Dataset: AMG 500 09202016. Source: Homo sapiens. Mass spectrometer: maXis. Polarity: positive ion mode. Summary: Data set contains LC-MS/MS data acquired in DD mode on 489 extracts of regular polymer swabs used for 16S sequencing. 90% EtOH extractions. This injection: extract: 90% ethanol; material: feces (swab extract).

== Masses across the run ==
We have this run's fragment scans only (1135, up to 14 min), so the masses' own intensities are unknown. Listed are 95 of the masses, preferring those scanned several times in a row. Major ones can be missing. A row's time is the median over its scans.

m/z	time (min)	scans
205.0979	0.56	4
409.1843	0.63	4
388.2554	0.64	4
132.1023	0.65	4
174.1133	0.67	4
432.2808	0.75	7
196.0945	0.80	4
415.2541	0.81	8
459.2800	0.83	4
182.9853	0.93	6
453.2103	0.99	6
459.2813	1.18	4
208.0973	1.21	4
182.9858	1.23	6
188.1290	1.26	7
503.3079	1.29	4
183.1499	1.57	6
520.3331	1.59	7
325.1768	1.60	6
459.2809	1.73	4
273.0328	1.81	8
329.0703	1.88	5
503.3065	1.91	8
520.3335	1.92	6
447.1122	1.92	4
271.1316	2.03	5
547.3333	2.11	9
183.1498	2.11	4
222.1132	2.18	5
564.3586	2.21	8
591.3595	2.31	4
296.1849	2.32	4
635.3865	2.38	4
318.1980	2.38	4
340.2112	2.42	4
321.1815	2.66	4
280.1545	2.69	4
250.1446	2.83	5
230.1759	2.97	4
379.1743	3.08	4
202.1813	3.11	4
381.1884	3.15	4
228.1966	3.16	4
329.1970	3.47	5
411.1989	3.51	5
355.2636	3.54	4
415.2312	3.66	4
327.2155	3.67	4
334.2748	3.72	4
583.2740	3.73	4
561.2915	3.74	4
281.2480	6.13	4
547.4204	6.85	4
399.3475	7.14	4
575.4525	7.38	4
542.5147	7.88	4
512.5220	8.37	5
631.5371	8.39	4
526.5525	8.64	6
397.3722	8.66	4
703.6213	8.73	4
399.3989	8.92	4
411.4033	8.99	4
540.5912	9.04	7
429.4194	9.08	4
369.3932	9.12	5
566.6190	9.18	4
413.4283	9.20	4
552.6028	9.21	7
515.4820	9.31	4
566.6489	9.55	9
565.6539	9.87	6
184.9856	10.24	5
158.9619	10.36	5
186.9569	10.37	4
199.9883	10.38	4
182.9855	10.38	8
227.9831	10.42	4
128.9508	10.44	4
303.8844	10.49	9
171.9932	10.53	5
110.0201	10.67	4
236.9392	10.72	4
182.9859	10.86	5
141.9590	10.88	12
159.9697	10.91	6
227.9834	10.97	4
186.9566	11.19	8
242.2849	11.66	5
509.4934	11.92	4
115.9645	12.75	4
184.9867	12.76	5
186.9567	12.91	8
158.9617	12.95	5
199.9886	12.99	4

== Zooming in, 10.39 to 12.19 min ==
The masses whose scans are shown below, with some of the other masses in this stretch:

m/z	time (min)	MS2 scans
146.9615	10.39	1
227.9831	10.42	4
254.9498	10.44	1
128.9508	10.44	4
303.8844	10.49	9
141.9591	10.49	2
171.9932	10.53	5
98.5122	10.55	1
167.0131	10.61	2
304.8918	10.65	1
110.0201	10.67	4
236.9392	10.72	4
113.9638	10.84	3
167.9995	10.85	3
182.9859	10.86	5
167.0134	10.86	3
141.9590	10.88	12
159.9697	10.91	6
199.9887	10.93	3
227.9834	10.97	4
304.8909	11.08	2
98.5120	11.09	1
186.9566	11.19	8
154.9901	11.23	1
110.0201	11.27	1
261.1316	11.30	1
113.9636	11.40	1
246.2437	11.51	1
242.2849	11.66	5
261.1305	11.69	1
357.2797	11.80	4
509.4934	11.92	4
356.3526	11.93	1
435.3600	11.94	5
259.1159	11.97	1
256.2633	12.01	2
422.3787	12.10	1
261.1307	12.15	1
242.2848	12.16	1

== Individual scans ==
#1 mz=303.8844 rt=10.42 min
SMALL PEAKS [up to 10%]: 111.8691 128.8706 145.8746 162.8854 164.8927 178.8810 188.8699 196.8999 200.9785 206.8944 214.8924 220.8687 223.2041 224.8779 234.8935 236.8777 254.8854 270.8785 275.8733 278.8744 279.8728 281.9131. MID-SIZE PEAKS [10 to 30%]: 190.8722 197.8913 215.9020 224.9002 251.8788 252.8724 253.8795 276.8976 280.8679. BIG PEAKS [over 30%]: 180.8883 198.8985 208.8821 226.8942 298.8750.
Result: Reads as inorganic or metal-containing ion.

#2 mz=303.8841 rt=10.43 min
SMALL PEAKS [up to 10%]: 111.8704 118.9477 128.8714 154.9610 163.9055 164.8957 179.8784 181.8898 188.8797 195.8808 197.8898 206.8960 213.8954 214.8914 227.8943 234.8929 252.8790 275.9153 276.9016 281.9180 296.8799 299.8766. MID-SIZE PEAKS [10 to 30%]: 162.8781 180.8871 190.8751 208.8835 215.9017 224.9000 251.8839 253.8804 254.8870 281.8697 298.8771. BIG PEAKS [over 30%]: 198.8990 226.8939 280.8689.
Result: Reads as inorganic or metal-containing ion.

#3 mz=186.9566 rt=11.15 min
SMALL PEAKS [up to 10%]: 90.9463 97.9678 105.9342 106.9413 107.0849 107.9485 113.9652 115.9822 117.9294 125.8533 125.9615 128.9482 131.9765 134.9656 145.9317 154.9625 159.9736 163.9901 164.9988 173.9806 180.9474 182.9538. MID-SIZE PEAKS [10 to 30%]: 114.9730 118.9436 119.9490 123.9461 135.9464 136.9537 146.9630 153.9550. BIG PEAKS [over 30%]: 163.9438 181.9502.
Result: Reads as inorganic or metal-containing ion.

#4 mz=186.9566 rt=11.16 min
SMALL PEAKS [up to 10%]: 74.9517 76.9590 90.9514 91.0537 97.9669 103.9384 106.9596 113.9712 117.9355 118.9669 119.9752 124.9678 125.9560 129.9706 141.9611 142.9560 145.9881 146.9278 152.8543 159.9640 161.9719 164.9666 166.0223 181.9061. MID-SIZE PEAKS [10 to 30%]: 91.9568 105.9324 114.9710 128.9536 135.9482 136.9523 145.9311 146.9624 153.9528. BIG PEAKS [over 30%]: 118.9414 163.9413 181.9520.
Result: Reads as inorganic or metal-containing ion.

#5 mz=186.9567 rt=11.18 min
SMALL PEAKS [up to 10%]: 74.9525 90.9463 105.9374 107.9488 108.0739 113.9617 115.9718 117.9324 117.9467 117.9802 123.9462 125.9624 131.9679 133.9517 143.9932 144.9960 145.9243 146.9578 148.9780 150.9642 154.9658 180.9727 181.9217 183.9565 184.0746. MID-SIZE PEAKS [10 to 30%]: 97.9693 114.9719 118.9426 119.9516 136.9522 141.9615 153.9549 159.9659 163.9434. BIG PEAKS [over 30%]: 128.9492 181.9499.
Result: Reads as inorganic or metal-containing ion.

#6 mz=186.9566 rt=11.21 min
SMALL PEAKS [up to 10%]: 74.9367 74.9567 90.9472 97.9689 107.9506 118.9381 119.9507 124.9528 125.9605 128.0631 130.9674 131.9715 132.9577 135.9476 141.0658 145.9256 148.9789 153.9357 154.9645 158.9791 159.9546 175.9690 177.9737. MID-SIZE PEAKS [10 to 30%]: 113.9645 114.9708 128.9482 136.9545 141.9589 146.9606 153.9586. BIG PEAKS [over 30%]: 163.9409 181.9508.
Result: Reads as inorganic or metal-containing ion.

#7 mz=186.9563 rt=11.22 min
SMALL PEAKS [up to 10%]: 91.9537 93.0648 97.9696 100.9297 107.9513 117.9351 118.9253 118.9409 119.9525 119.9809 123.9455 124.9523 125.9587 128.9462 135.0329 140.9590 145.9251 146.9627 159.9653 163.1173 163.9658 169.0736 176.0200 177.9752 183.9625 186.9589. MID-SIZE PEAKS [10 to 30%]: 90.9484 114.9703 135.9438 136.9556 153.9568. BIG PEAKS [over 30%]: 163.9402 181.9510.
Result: Reads as inorganic or metal-containing ion.

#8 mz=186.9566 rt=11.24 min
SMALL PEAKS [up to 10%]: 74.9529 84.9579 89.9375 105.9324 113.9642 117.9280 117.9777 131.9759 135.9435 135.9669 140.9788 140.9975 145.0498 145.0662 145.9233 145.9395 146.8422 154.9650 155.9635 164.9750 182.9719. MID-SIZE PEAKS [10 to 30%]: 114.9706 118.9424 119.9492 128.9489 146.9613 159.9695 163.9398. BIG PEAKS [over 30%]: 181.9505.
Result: Reads as inorganic or metal-containing ion.

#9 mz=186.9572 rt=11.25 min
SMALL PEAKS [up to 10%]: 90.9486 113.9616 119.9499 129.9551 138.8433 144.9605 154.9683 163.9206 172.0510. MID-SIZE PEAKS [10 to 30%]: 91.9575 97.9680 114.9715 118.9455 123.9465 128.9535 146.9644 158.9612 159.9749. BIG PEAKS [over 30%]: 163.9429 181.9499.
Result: Reads as inorganic or metal-containing ion.

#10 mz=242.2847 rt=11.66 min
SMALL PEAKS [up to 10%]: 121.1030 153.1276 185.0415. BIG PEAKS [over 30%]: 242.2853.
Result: Ion formula C16H36N+; adduct and structure open.

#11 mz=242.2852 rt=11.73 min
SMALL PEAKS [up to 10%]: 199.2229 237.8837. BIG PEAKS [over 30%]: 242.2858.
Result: Ion formula C16H36N+; adduct and structure open. This scan alone may not settle the call.

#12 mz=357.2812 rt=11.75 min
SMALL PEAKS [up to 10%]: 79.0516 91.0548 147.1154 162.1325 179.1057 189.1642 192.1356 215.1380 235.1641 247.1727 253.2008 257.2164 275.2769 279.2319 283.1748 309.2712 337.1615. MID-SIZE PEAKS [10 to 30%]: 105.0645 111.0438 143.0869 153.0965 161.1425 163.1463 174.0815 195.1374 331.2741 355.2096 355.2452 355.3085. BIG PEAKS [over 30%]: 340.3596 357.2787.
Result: Best ion formula, uncertain: C24H37O2+. This scan alone may not settle the call. Much of the strong signal is not assigned to this ion.

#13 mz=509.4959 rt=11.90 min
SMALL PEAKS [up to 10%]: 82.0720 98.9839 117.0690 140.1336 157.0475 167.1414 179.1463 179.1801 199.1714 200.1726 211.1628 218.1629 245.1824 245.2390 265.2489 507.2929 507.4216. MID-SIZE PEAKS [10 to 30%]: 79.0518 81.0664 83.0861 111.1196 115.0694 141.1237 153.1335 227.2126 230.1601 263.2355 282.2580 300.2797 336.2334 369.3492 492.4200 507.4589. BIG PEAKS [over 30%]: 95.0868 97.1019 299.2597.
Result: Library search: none. No confident formula. By mass alone: 97.1019 C7H13+, 83.0861 C6H11+.

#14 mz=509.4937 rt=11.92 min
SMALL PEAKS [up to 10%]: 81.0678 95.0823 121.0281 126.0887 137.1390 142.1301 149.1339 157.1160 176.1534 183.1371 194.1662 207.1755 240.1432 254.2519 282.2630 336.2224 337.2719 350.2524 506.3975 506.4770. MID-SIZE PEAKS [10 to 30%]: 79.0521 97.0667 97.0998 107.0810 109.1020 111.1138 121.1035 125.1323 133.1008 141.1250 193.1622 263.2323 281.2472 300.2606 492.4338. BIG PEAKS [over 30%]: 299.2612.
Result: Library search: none. No confident formula. By mass alone: 133.1008 C10H13+, 125.1323 C9H17+, 109.1020 C8H13+, 107.0810 C3H11N2O2+.

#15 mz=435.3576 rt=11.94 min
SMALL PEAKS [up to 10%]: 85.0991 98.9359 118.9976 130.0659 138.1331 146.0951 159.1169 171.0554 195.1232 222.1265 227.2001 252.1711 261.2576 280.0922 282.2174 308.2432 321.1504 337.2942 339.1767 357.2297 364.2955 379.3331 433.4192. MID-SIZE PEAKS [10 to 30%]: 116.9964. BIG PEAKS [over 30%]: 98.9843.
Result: [M+H]+ of C24H51O4P; a weak lead is Tris(2-ethylhexyl)phosphate, CCCCC(CC)COP(=O)(OCC(CC)CCCC)OCC(CC)CCCC or something close to it. This scan alone may not settle the call.
Possible structures for C24H51O4P [M+H]+ (probability): Tris(2-ethylhexyl)phosphate, CCCCC(CC)COP(=O)(OCC(CC)CCCC)OCC(CC)CCCC (0.29); trioctyl phosphate, CCCCCCCCOP(=O)(OCCCCCCCC)OCCCCCCCC (0.03); didodecyl hydrogen phosphate, CCCCCCCCCCCCOP(=O)(O)OCCCCCCCCCCCC (0.03); something else (0.65)
Peak formulas, by exact mass: 98.9843: H4O4P+

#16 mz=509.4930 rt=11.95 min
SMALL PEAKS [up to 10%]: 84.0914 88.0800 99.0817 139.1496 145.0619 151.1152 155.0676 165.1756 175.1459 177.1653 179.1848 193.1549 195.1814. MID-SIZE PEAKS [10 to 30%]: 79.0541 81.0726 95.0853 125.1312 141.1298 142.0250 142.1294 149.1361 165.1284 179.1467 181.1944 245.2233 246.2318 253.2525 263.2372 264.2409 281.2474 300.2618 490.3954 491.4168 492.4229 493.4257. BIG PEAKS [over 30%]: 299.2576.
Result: Best ion formula, uncertain: C33H65O3+.
Peak formulas, by exact mass: 79.0541: C6H7+; 95.0853: C7H11+; 125.1312: C9H17+; 181.1944: C13H25+; 253.2525: C17H33O+; 263.2372: C18H31O+; 281.2474: C18H33O2+; 299.2576: C18H35O3+

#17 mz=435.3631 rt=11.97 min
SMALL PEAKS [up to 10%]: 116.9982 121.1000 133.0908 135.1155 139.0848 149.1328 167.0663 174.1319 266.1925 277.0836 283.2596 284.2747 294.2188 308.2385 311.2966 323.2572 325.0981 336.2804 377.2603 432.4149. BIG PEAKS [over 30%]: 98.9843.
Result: [M+H]+ of C24H51O4P; a weak lead is Tris(2-ethylhexyl)phosphate, CCCCC(CC)COP(=O)(OCC(CC)CCCC)OCC(CC)CCCC or something close to it. This scan alone may not settle the call.
Possible structures for C24H51O4P [M+H]+ (probability): Tris(2-ethylhexyl)phosphate, CCCCC(CC)COP(=O)(OCC(CC)CCCC)OCC(CC)CCCC (0.29); trioctyl phosphate, CCCCCCCCOP(=O)(OCCCCCCCC)OCCCCCCCC (0.03); didodecyl hydrogen phosphate, CCCCCCCCCCCCOP(=O)(O)OCCCCCCCCCCCC (0.03); something else (0.65)
Peak formulas, by exact mass: 98.9843: H4O4P+; 121.1000: C9H13+; 149.1328: C11H17+

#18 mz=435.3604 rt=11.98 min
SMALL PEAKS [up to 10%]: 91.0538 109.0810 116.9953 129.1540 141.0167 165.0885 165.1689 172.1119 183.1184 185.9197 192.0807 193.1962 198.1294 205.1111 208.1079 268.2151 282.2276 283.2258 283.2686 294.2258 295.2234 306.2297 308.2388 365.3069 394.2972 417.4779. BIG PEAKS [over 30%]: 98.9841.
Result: [M+H]+ of C24H51O4P; a weak lead is Tris(2-ethylhexyl)phosphate, CCCCC(CC)COP(=O)(OCC(CC)CCCC)OCC(CC)CCCC or something close to it. Likely class: Organic phosphoric acids and derivatives.
Possible structures for C24H51O4P [M+H]+ (probability): Tris(2-ethylhexyl)phosphate, CCCCC(CC)COP(=O)(OCC(CC)CCCC)OCC(CC)CCCC (0.36); trioctyl phosphate, CCCCCCCCOP(=O)(OCCCCCCCC)OCCCCCCCC (0.04); didodecyl hydrogen phosphate, CCCCCCCCCCCCOP(=O)(O)OCCCCCCCCCCCC (0.03); something else (0.57)
Peak formulas, by exact mass: 98.9841: H4O4P+

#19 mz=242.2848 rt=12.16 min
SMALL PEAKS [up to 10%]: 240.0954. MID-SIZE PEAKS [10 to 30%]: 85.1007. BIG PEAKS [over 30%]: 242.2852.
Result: Ion formula C16H36N+; adduct and structure open. Likely class: Organonitrogen compounds. This scan alone may not settle the call.
Peak formulas, by exact mass: 85.1007: C6H13+; 242.2852: C16H36N+ precursor

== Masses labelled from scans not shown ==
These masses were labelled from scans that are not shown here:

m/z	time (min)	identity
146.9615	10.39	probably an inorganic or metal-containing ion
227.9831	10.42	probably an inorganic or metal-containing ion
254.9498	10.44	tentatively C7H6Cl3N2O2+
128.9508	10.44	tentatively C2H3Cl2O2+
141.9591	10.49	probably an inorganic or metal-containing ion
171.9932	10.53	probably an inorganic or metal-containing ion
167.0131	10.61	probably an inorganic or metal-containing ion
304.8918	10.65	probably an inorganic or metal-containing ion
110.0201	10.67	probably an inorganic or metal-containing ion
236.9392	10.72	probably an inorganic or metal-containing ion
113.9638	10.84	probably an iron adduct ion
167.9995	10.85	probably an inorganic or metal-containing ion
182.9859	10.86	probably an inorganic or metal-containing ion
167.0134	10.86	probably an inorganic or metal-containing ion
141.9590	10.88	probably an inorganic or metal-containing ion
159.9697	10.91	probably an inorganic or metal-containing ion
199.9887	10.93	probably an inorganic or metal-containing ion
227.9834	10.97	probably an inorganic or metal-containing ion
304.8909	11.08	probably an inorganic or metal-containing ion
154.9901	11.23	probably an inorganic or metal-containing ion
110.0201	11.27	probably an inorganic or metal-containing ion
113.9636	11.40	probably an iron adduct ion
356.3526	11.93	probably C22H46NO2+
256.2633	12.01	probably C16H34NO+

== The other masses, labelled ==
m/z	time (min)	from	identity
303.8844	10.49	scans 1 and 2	probably an inorganic or metal-containing ion
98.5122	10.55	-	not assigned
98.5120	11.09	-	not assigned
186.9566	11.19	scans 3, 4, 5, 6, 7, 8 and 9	probably an inorganic or metal-containing ion
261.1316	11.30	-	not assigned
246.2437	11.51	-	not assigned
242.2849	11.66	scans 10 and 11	probably C16H36N+
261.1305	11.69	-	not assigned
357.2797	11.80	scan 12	tentatively C24H37O2+ (the spectrum may be mixed)
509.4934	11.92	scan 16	tentatively C33H65O3+
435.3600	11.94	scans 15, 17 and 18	tentatively Tris(2-ethylhexyl)phosphate or an isomer, C24H51O4P [M+H]+, usually a lab contaminant
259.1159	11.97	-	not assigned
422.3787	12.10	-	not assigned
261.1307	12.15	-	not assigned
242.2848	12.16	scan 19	probably C16H36N+